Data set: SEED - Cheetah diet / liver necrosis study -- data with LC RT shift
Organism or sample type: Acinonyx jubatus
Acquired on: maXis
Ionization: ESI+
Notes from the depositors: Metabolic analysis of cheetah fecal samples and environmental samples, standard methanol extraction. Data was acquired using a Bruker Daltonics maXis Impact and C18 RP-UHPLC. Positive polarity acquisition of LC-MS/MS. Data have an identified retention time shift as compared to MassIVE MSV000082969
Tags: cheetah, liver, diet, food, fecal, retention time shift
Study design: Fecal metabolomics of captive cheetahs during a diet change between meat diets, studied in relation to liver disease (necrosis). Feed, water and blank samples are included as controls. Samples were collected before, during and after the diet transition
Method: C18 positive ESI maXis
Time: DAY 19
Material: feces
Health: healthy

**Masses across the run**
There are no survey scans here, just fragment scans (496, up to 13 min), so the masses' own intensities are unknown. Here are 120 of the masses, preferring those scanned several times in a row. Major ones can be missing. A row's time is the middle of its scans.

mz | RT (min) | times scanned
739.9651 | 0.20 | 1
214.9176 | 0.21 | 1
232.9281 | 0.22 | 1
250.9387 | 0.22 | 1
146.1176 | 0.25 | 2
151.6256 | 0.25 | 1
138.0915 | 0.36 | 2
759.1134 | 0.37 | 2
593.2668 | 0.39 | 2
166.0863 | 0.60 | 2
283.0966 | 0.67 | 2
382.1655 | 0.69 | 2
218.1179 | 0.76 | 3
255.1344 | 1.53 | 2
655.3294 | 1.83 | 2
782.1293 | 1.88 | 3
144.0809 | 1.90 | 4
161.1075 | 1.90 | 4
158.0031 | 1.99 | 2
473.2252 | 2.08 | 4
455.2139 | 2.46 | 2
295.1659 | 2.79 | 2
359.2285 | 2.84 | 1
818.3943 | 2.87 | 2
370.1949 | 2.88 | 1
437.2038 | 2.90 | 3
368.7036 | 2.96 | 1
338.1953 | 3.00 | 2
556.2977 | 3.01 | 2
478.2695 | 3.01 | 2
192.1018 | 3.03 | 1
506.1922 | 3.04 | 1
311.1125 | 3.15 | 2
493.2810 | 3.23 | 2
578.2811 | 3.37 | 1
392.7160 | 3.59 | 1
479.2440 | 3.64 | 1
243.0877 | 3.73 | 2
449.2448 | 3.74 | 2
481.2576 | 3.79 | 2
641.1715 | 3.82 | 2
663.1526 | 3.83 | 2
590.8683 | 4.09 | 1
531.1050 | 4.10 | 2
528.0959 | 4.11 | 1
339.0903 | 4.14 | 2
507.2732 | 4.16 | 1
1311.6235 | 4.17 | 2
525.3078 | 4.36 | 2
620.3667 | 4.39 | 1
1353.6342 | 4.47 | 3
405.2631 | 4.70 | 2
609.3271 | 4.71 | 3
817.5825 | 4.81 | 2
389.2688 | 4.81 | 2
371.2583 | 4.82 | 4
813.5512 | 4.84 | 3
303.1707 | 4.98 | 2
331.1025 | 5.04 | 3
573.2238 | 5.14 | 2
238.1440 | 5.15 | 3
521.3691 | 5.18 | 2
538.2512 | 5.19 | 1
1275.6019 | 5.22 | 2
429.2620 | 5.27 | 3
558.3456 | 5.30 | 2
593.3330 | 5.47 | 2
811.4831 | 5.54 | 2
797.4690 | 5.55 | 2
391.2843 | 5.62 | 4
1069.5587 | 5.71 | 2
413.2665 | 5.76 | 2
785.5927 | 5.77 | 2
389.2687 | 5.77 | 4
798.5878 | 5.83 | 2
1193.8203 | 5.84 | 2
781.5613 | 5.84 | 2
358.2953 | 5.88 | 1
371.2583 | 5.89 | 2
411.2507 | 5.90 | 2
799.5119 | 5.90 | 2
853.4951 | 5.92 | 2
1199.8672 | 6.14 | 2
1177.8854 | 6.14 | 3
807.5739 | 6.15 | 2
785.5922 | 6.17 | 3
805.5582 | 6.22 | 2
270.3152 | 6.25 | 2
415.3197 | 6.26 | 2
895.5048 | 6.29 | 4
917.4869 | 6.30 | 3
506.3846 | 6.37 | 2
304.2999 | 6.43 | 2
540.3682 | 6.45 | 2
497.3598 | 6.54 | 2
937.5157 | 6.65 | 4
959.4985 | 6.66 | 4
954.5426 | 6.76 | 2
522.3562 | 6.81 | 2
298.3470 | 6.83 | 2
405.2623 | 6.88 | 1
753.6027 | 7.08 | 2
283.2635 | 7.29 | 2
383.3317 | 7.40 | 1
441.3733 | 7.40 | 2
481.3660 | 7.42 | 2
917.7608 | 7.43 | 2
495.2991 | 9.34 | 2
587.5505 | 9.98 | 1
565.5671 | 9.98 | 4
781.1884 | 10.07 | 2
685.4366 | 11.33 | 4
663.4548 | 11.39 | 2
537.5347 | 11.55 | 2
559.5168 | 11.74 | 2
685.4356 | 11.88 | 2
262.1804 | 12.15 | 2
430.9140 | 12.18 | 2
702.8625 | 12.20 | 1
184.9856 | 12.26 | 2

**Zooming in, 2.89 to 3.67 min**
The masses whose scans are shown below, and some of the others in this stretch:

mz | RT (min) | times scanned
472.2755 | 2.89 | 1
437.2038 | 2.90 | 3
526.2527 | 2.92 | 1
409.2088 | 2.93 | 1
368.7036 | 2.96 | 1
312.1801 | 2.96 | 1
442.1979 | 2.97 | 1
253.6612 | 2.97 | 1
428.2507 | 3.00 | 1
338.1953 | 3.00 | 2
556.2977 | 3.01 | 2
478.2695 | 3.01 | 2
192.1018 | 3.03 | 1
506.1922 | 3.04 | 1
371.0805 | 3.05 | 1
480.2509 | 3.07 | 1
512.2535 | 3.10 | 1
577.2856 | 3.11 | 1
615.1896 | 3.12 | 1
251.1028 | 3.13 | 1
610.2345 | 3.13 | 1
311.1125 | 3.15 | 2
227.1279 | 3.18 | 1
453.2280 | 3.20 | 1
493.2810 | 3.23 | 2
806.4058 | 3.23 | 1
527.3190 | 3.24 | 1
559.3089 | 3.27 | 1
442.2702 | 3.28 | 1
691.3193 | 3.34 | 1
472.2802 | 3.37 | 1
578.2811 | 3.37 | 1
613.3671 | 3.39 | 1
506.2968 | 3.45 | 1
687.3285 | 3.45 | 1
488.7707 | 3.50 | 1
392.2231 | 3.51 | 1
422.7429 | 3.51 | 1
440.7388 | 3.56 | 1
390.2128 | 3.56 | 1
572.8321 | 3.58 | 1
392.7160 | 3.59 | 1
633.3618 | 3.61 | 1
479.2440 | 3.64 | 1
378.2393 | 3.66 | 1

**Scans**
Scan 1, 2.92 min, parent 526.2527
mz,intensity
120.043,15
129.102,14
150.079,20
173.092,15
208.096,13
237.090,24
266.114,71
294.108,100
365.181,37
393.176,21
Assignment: Small ions: 173.092 C7H13N2O3+, 129.102 C6H13N2O+.

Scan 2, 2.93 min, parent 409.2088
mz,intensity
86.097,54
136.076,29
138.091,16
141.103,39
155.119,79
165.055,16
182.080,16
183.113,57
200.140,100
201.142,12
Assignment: [M+H]+ of C19H28N4O6; a weak lead is Asn-Leu-Tyr, CC(C)CC(NC(=O)C(N)CC(N)=O)C(=O)NC(Cc1ccc(O)cc1)C(=O)O or something close to it. Likely class: Polypeptides.
Assigned peaks:
  m/z 86.097 C5H12N+
  m/z 136.076 C8H10NO+
  m/z 138.091 C8H12NO+
  m/z 141.103 C7H13N2O+
  m/z 155.119 C8H15N2O+
  m/z 165.055 C9H9O3+
  m/z 183.113 C9H15N2O2+
  m/z 200.140 C9H18N3O2+
Structure candidates for C19H28N4O6 [M+H]+, most likely first:
  Asn-Leu-Tyr, CC(C)CC(NC(=O)C(N)CC(N)=O)C(=O)NC(Cc1ccc(O)cc1)C(=O)O: 42%
  Asn-Ile-Tyr, CCC(C)C(NC(=O)C(N)CC(N)=O)C(=O)NC(Cc1ccc(O)cc1)C(=O)O: 10%
  not listed: 48%

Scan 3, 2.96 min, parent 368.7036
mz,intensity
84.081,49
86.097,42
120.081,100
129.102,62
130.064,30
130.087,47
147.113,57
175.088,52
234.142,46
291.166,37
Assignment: Small ions: 147.113 C6H15N2O2+, 130.087 C6H12NO2+, 129.102 C6H13N2O+, 120.081 C8H10N+, 86.097 C5H12N+, 84.081 C5H10N+.

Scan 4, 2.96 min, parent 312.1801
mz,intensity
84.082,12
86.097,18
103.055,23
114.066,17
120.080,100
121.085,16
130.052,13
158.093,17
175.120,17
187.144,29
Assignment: Tentative formulas, best first: C16H26NO5+ 0.29. Small ions: 120.080 C8H10N+, 114.066 C4H8N3O+, 103.055 C8H7+, 86.097 C5H12N+.

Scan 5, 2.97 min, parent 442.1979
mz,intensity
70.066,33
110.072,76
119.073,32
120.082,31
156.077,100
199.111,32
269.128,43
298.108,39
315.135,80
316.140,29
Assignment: Likely formula C23H27N3O6 ([M+H]+, ion C23H28N3O6+). Likely class: Carboxylic acids and derivatives. This scan alone may not settle the call.
Assigned peaks:
  m/z 70.066 C4H8N+
  m/z 110.072 C5H8N3+
  m/z 119.073 C8H9N+•
  m/z 120.082 C8H10N+
  m/z 156.077 C6H10N3O2+
  m/z 199.111 C14H15O+
  m/z 269.128 C16H17N2O2+
  m/z 298.108 C17H16NO4+
  m/z 315.135 C17H19N2O4+
Structure candidates for C23H27N3O6 [M+H]+, most likely first:
  CC(C)C1NC(=O)C(N)Cc2ccc(O)c(c2)Oc2ccc(cc2)CC(C(=O)O)NC1=O (in silico): 14%
  not listed: 86%

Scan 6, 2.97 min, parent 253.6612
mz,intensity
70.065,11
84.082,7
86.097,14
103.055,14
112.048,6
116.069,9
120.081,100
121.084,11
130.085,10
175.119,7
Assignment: Unknown.

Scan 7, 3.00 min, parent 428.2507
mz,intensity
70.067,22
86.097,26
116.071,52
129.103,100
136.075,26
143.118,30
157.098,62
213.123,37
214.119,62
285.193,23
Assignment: Ion formula probably C19H34N5O6+.
Assigned peaks:
  m/z 86.097 C5H12N+
  m/z 116.071 C5H10NO2+
  m/z 129.103 C6H13N2O+
  m/z 136.075 C8H10NO+
  m/z 143.118 C7H15N2O+
  m/z 157.098 C7H13N2O2+
  m/z 213.123 C10H17N2O3+
  m/z 214.119 C9H16N3O3+
  m/z 285.193 C13H25N4O3+

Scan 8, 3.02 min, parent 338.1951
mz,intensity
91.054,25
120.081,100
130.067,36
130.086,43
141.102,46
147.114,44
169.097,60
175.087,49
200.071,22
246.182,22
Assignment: Small ions: 141.102 C7H13N2O+, 120.081 C8H10N+.

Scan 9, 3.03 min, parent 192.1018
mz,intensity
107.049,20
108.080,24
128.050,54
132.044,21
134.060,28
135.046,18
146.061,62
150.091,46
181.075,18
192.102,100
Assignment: Composition C11H14NO2+; not identified further. This scan alone may not settle the call.
Assigned peaks:
  m/z 107.049 C7H7O+ loss of C4H7NO
  m/z 108.080 C7H10N+ loss of C4H4O2
  m/z 128.050 C9H6N+
  m/z 132.044 C8H6NO+ loss of C3H8O
  m/z 134.060 C8H8NO+ loss of C3H6O
  m/z 150.091 C9H12NO+ loss of C2H2O
  m/z 192.102 C11H14NO2+ (precursor)

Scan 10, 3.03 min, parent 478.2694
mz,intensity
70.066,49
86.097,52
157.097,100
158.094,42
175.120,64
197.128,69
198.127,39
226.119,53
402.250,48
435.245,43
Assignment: Small ions: 157.097 C7H13N2O2+, 86.097 C5H12N+.

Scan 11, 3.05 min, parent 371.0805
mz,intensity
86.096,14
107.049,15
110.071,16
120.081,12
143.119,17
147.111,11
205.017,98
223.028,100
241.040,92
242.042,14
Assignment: Likely metal adduct ion. This scan alone may not settle the call.

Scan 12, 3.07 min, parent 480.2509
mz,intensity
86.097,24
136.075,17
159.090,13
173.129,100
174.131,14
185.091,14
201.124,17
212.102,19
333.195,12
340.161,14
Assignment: Small ions: 173.129 C8H17N2O2+, 86.097 C5H12N+.

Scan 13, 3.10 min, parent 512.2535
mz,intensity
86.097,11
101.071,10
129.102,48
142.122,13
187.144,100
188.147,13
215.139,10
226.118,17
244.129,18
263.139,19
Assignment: Tentative formulas, best first: C23H38N5O6S+ 0.08. Small ions: 129.102 C6H13N2O+, 101.071 C4H9N2O+, 86.097 C5H12N+.

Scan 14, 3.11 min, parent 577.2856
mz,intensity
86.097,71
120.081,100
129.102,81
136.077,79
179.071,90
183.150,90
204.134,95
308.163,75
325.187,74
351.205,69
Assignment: Small ions: 129.102 C6H13N2O+, 120.081 C8H10N+.

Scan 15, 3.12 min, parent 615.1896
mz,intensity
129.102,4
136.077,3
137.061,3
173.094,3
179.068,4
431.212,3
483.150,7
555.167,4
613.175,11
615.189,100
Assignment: Unassigned.

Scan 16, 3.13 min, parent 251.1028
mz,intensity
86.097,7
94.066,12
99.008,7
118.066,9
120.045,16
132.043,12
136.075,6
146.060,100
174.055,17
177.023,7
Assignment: [M+H]+ of C12H14N2O4, probably 2-acetamido-4-(2-aminophenyl)-4-oxobutanoic acid, CC(=O)NC(CC(=O)c1ccccc1N)C(=O)O. Likely class: Organooxygen compounds.
Assigned peaks:
  m/z 94.066 C6H8N+ (*c1ccccc1N)
  m/z 99.008 C4H3O3+
  m/z 118.066 C8H8N+
  m/z 120.045 C7H6NO+ (*C(=O)c1ccccc1N)
  m/z 146.060 C9H8NO+
  m/z 174.055 C10H8NO2+ loss of C2H7NO2
Structure candidates for C12H14N2O4 [M+H]+, most likely first:
  2-acetamido-4-(2-aminophenyl)-4-oxobutanoic acid, CC(=O)NC(CC(=O)c1ccccc1N)C(=O)O: 83%
  not listed: 17%

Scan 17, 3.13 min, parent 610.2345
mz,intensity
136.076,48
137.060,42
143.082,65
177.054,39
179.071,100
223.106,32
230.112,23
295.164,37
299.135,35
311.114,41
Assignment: Ion formula probably C25H40NO16+.

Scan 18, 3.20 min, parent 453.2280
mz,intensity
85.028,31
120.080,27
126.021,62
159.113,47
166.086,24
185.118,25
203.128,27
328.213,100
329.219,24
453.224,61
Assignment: Likely formula C19H36N2O8S ([M+H]+, ion C19H37N2O8S+).
Assigned peaks:
  m/z 85.028 C4H5O2+
  m/z 120.080 C8H10N+
  m/z 159.113 C7H15N2O2+
  m/z 166.086 C9H12NO2+
  m/z 203.128 C10H19O4+
  m/z 328.213 C17H30NO5+
  m/z 453.224 C19H37N2O8S+ (precursor)
Structure candidates for C19H36N2O8S [M+H]+, most likely first:
  C[N+](C)(C)CC(CC(=O)[O-])OC(=O)CCCCCCCCC(=O)NCCS(=O)(=O)O (in silico): 21%
  not listed: 79%

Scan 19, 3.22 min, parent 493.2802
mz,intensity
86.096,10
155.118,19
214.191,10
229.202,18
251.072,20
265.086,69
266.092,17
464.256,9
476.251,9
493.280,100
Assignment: Likely formula C28H36N4O4 ([M+H]+, ion C28H37N4O4+).
Assigned peaks:
  m/z 86.096 C5H12N+
  m/z 155.118 C8H15N2O+
  m/z 214.191 C11H24N3O+
  m/z 229.202 C11H25N4O+
  m/z 265.086 C17H13O3+
  m/z 493.280 C28H37N4O4+ (precursor)
Structure candidates for C28H36N4O4 [M+H]+, most likely first:
  O=C1C2c3cc(ccc3OC2c2ccc(O)cc2)C2CC(O)=NCCCN1CCCCNCCCN2: 27%
  O=C1CC2NCCCNCCCCN(CCCN1)C(=O)C=Cc1ccc(O)c(c1)Oc1ccc2cc1: 15%
  O=C1CC2NCCCNCCCCN(CCCN1)C(=O)C1c3c(cccc32)OC1c1ccc(O)cc1: 14%
  not listed: 44%

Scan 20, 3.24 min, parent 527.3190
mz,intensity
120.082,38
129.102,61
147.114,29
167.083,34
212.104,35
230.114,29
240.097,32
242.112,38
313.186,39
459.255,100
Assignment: Likely formula C24H42N6O7 ([M+H]+, ion C24H43N6O7+). This scan alone may not settle the call.
Assigned peaks:
  m/z 120.082 C8H10N+
  m/z 129.102 C6H13N2O+
  m/z 147.114 C6H15N2O2+
  m/z 167.083 C8H11N2O2+
  m/z 212.104 C9H14N3O3+
  m/z 230.114 C9H16N3O4+
  m/z 240.097 C8H12N6O3+•
  m/z 313.186 C14H25N4O4+
  m/z 459.255 C19H35N6O7+ loss of C5H8
Structure candidates for C24H42N6O7 [M+H]+, most likely first:
  CC(C)C(NC(=O)CN)C(=O)NCC(=O)NC(C(=O)NC(C(=O)N1CCCC1C(=O)O)C(C)C)C(C)C (in silico): 12%
  not listed: 88%

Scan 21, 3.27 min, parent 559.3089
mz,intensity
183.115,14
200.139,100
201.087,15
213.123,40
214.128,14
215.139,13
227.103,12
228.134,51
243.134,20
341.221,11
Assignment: Likely formula C24H42N6O9 ([M+H]+, ion C24H43N6O9+).
Assigned peaks:
  m/z 200.139 C9H18N3O2+
  m/z 201.087 C8H13N2O4+
  m/z 213.123 C10H17N2O3+
  m/z 215.139 C10H19N2O3+
  m/z 227.103 C10H15N2O4+
  m/z 228.134 C10H18N3O3+
  m/z 243.134 C11H19N2O4+
  m/z 341.221 C18H31NO5+•

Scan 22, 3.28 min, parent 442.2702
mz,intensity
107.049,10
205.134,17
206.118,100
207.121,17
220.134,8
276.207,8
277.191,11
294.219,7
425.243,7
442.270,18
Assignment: Likely formula C25H35N3O4 ([M+H]+, ion C25H36N3O4+). Likely class: Phenols.
Assigned peaks:
  m/z 107.049 C7H7O+
  m/z 205.134 C12H17N2O+
  m/z 206.118 C12H16NO2+
  m/z 220.134 C13H18NO2+
  m/z 276.207 C16H26N3O+
  m/z 277.191 C16H25N2O2+
  m/z 425.243 C25H33N2O4+ loss of NH3
  m/z 442.270 C25H36N3O4+ (precursor)
Structure candidates for C25H35N3O4 [M+H]+, most likely first:
  NCCCCN(CCCNC(=O)CCc1ccc(O)cc1)C(=O)CCc1ccc(O)cc1 (in silico): 11%
  O=C(CCc1ccc(O)cc1)NCCCCNCCCNC(=O)CCc1ccc(O)cc1 (in silico): 5%
  not listed: 84%

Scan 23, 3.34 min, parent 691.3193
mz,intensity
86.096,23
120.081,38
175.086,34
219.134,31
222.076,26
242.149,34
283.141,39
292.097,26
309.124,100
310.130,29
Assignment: Ion formula probably C33H47N4O12+. This scan alone may not settle the call.
Assigned peaks:
  m/z 86.096 C5H12N+
  m/z 120.081 C8H10N+
  m/z 175.086 C10H11N2O+
  m/z 219.134 C9H19N2O4+
  m/z 222.076 C11H12NO4+
  m/z 242.149 C11H20N3O3+
  m/z 283.141 C14H21NO5+•
  m/z 292.097 C18H14NO3+
  m/z 309.124 C18H17N2O3+

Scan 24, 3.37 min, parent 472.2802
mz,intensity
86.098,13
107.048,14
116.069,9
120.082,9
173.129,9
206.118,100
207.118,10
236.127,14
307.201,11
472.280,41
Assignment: Likely formula C26H37N3O5 ([M+H]+, ion C26H38N3O5+). Likely class: Phenols.
Assigned peaks:
  m/z 107.048 C5H5N3+•
  m/z 120.082 C8H10N+
  m/z 173.129 C8H17N2O2+
  m/z 206.118 C12H16NO2+
  m/z 236.127 C13H18NO3+
  m/z 307.201 C17H27N2O3+
  m/z 472.280 C26H38N3O5+ (precursor)
Structure candidates for C26H37N3O5 [M+H]+, most likely first:
  COc1cc(CCC(=O)NCCCCNCCCNC(=O)CCc2ccc(O)cc2)ccc1O (in silico): 17%
  COc1cc(CCC(=O)NCCCCNCCCNC(=O)CCc2cccc(O)c2)ccc1O (in silico): 3%
  not listed: 80%

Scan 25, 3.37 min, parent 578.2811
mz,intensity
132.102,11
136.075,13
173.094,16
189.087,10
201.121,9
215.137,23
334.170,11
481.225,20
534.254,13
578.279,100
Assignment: Small ions: 136.075 C8H10NO+, 132.102 C6H14NO2+.

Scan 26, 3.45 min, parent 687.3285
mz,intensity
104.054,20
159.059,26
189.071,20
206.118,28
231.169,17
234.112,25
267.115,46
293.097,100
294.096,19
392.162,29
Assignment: Not annotated.

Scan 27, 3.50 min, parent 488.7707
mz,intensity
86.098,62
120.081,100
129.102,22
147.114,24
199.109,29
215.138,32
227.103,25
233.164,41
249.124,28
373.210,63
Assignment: Small ions: 129.102 C6H13N2O+, 120.081 C8H10N+.

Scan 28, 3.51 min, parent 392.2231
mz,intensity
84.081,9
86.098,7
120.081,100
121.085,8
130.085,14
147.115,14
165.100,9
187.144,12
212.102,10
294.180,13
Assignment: Small ions: 120.081 C8H10N+, 84.081 C5H10N+.

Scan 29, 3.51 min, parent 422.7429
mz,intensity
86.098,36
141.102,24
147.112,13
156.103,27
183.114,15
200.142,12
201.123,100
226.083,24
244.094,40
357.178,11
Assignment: Small ions: 147.112 C6H15N2O2+, 141.102 C7H13N2O+.

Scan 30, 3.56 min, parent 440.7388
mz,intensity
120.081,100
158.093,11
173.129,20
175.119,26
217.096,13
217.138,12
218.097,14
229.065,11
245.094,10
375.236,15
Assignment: Small ions: 120.081 C8H10N+.

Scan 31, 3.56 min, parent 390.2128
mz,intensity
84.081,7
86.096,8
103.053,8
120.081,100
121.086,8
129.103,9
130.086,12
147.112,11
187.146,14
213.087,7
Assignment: Tentative formulas, best first: C18H32NO8+ 0.44. Small ions: 130.086 C6H12NO2+, 129.103 C6H13N2O+, 120.081 C8H10N+, 86.096 C5H12N+, 84.081 C5H10N+.

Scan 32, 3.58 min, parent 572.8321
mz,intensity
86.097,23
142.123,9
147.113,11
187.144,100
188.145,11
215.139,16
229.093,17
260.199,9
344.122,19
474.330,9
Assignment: Small ions: 147.113 C6H15N2O2+, 142.123 C8H16NO+.

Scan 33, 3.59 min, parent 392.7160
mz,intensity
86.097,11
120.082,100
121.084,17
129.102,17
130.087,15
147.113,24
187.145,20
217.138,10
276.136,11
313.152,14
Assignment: Small ions: 147.113 C6H15N2O2+, 86.097 C5H12N+.

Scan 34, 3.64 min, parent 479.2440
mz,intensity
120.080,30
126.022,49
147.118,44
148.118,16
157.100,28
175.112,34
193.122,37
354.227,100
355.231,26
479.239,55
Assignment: Unassigned.

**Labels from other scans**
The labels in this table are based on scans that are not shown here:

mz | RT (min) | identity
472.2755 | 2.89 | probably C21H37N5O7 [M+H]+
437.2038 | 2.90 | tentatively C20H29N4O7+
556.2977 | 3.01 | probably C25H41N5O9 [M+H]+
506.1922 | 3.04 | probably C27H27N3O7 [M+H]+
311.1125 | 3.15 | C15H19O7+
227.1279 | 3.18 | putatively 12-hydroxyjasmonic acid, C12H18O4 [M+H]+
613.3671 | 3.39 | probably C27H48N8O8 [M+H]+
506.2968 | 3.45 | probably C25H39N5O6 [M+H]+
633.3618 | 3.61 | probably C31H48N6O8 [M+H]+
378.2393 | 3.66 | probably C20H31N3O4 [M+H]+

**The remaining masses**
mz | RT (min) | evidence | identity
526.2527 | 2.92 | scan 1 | unknown
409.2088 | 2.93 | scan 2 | tentatively Asn-Leu-Tyr or an isomer, C19H28N4O6 [M+H]+
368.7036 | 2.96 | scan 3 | unknown
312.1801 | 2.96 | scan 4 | unknown
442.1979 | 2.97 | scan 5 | probably C23H27N3O6 [M+H]+
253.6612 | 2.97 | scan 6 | unknown
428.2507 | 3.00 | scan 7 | tentatively C19H34N5O6+
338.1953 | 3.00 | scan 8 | unknown
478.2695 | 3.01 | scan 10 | unknown
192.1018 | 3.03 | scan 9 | probably C11H14NO2+
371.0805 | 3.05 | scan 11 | probably a metal adduct ion
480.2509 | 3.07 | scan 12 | unknown
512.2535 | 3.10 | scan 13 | unknown
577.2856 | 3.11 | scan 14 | unknown
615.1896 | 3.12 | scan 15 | unknown
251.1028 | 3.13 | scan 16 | likely 2-acetamido-4-(2-aminophenyl)-4-oxobutanoic acid, C12H14N2O4 [M+H]+
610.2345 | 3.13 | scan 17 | tentatively C25H40NO16+
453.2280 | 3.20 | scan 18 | probably C19H36N2O8S [M+H]+
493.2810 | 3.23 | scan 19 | probably C28H36N4O4 [M+H]+
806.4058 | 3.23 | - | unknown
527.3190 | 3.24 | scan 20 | probably C24H42N6O7 [M+H]+
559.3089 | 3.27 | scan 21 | probably C24H42N6O9 [M+H]+
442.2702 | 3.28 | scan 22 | probably C25H35N3O4 [M+H]+
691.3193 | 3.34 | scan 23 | tentatively C33H47N4O12+
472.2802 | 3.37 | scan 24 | probably C26H37N3O5 [M+H]+
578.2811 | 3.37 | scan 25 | unknown
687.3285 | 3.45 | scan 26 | unknown
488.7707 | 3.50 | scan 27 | unknown
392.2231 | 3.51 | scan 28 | unknown
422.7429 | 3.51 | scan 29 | unknown
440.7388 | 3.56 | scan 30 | unknown
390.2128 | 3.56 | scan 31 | unknown
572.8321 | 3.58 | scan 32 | unknown
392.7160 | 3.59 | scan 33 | unknown
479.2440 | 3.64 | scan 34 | unknown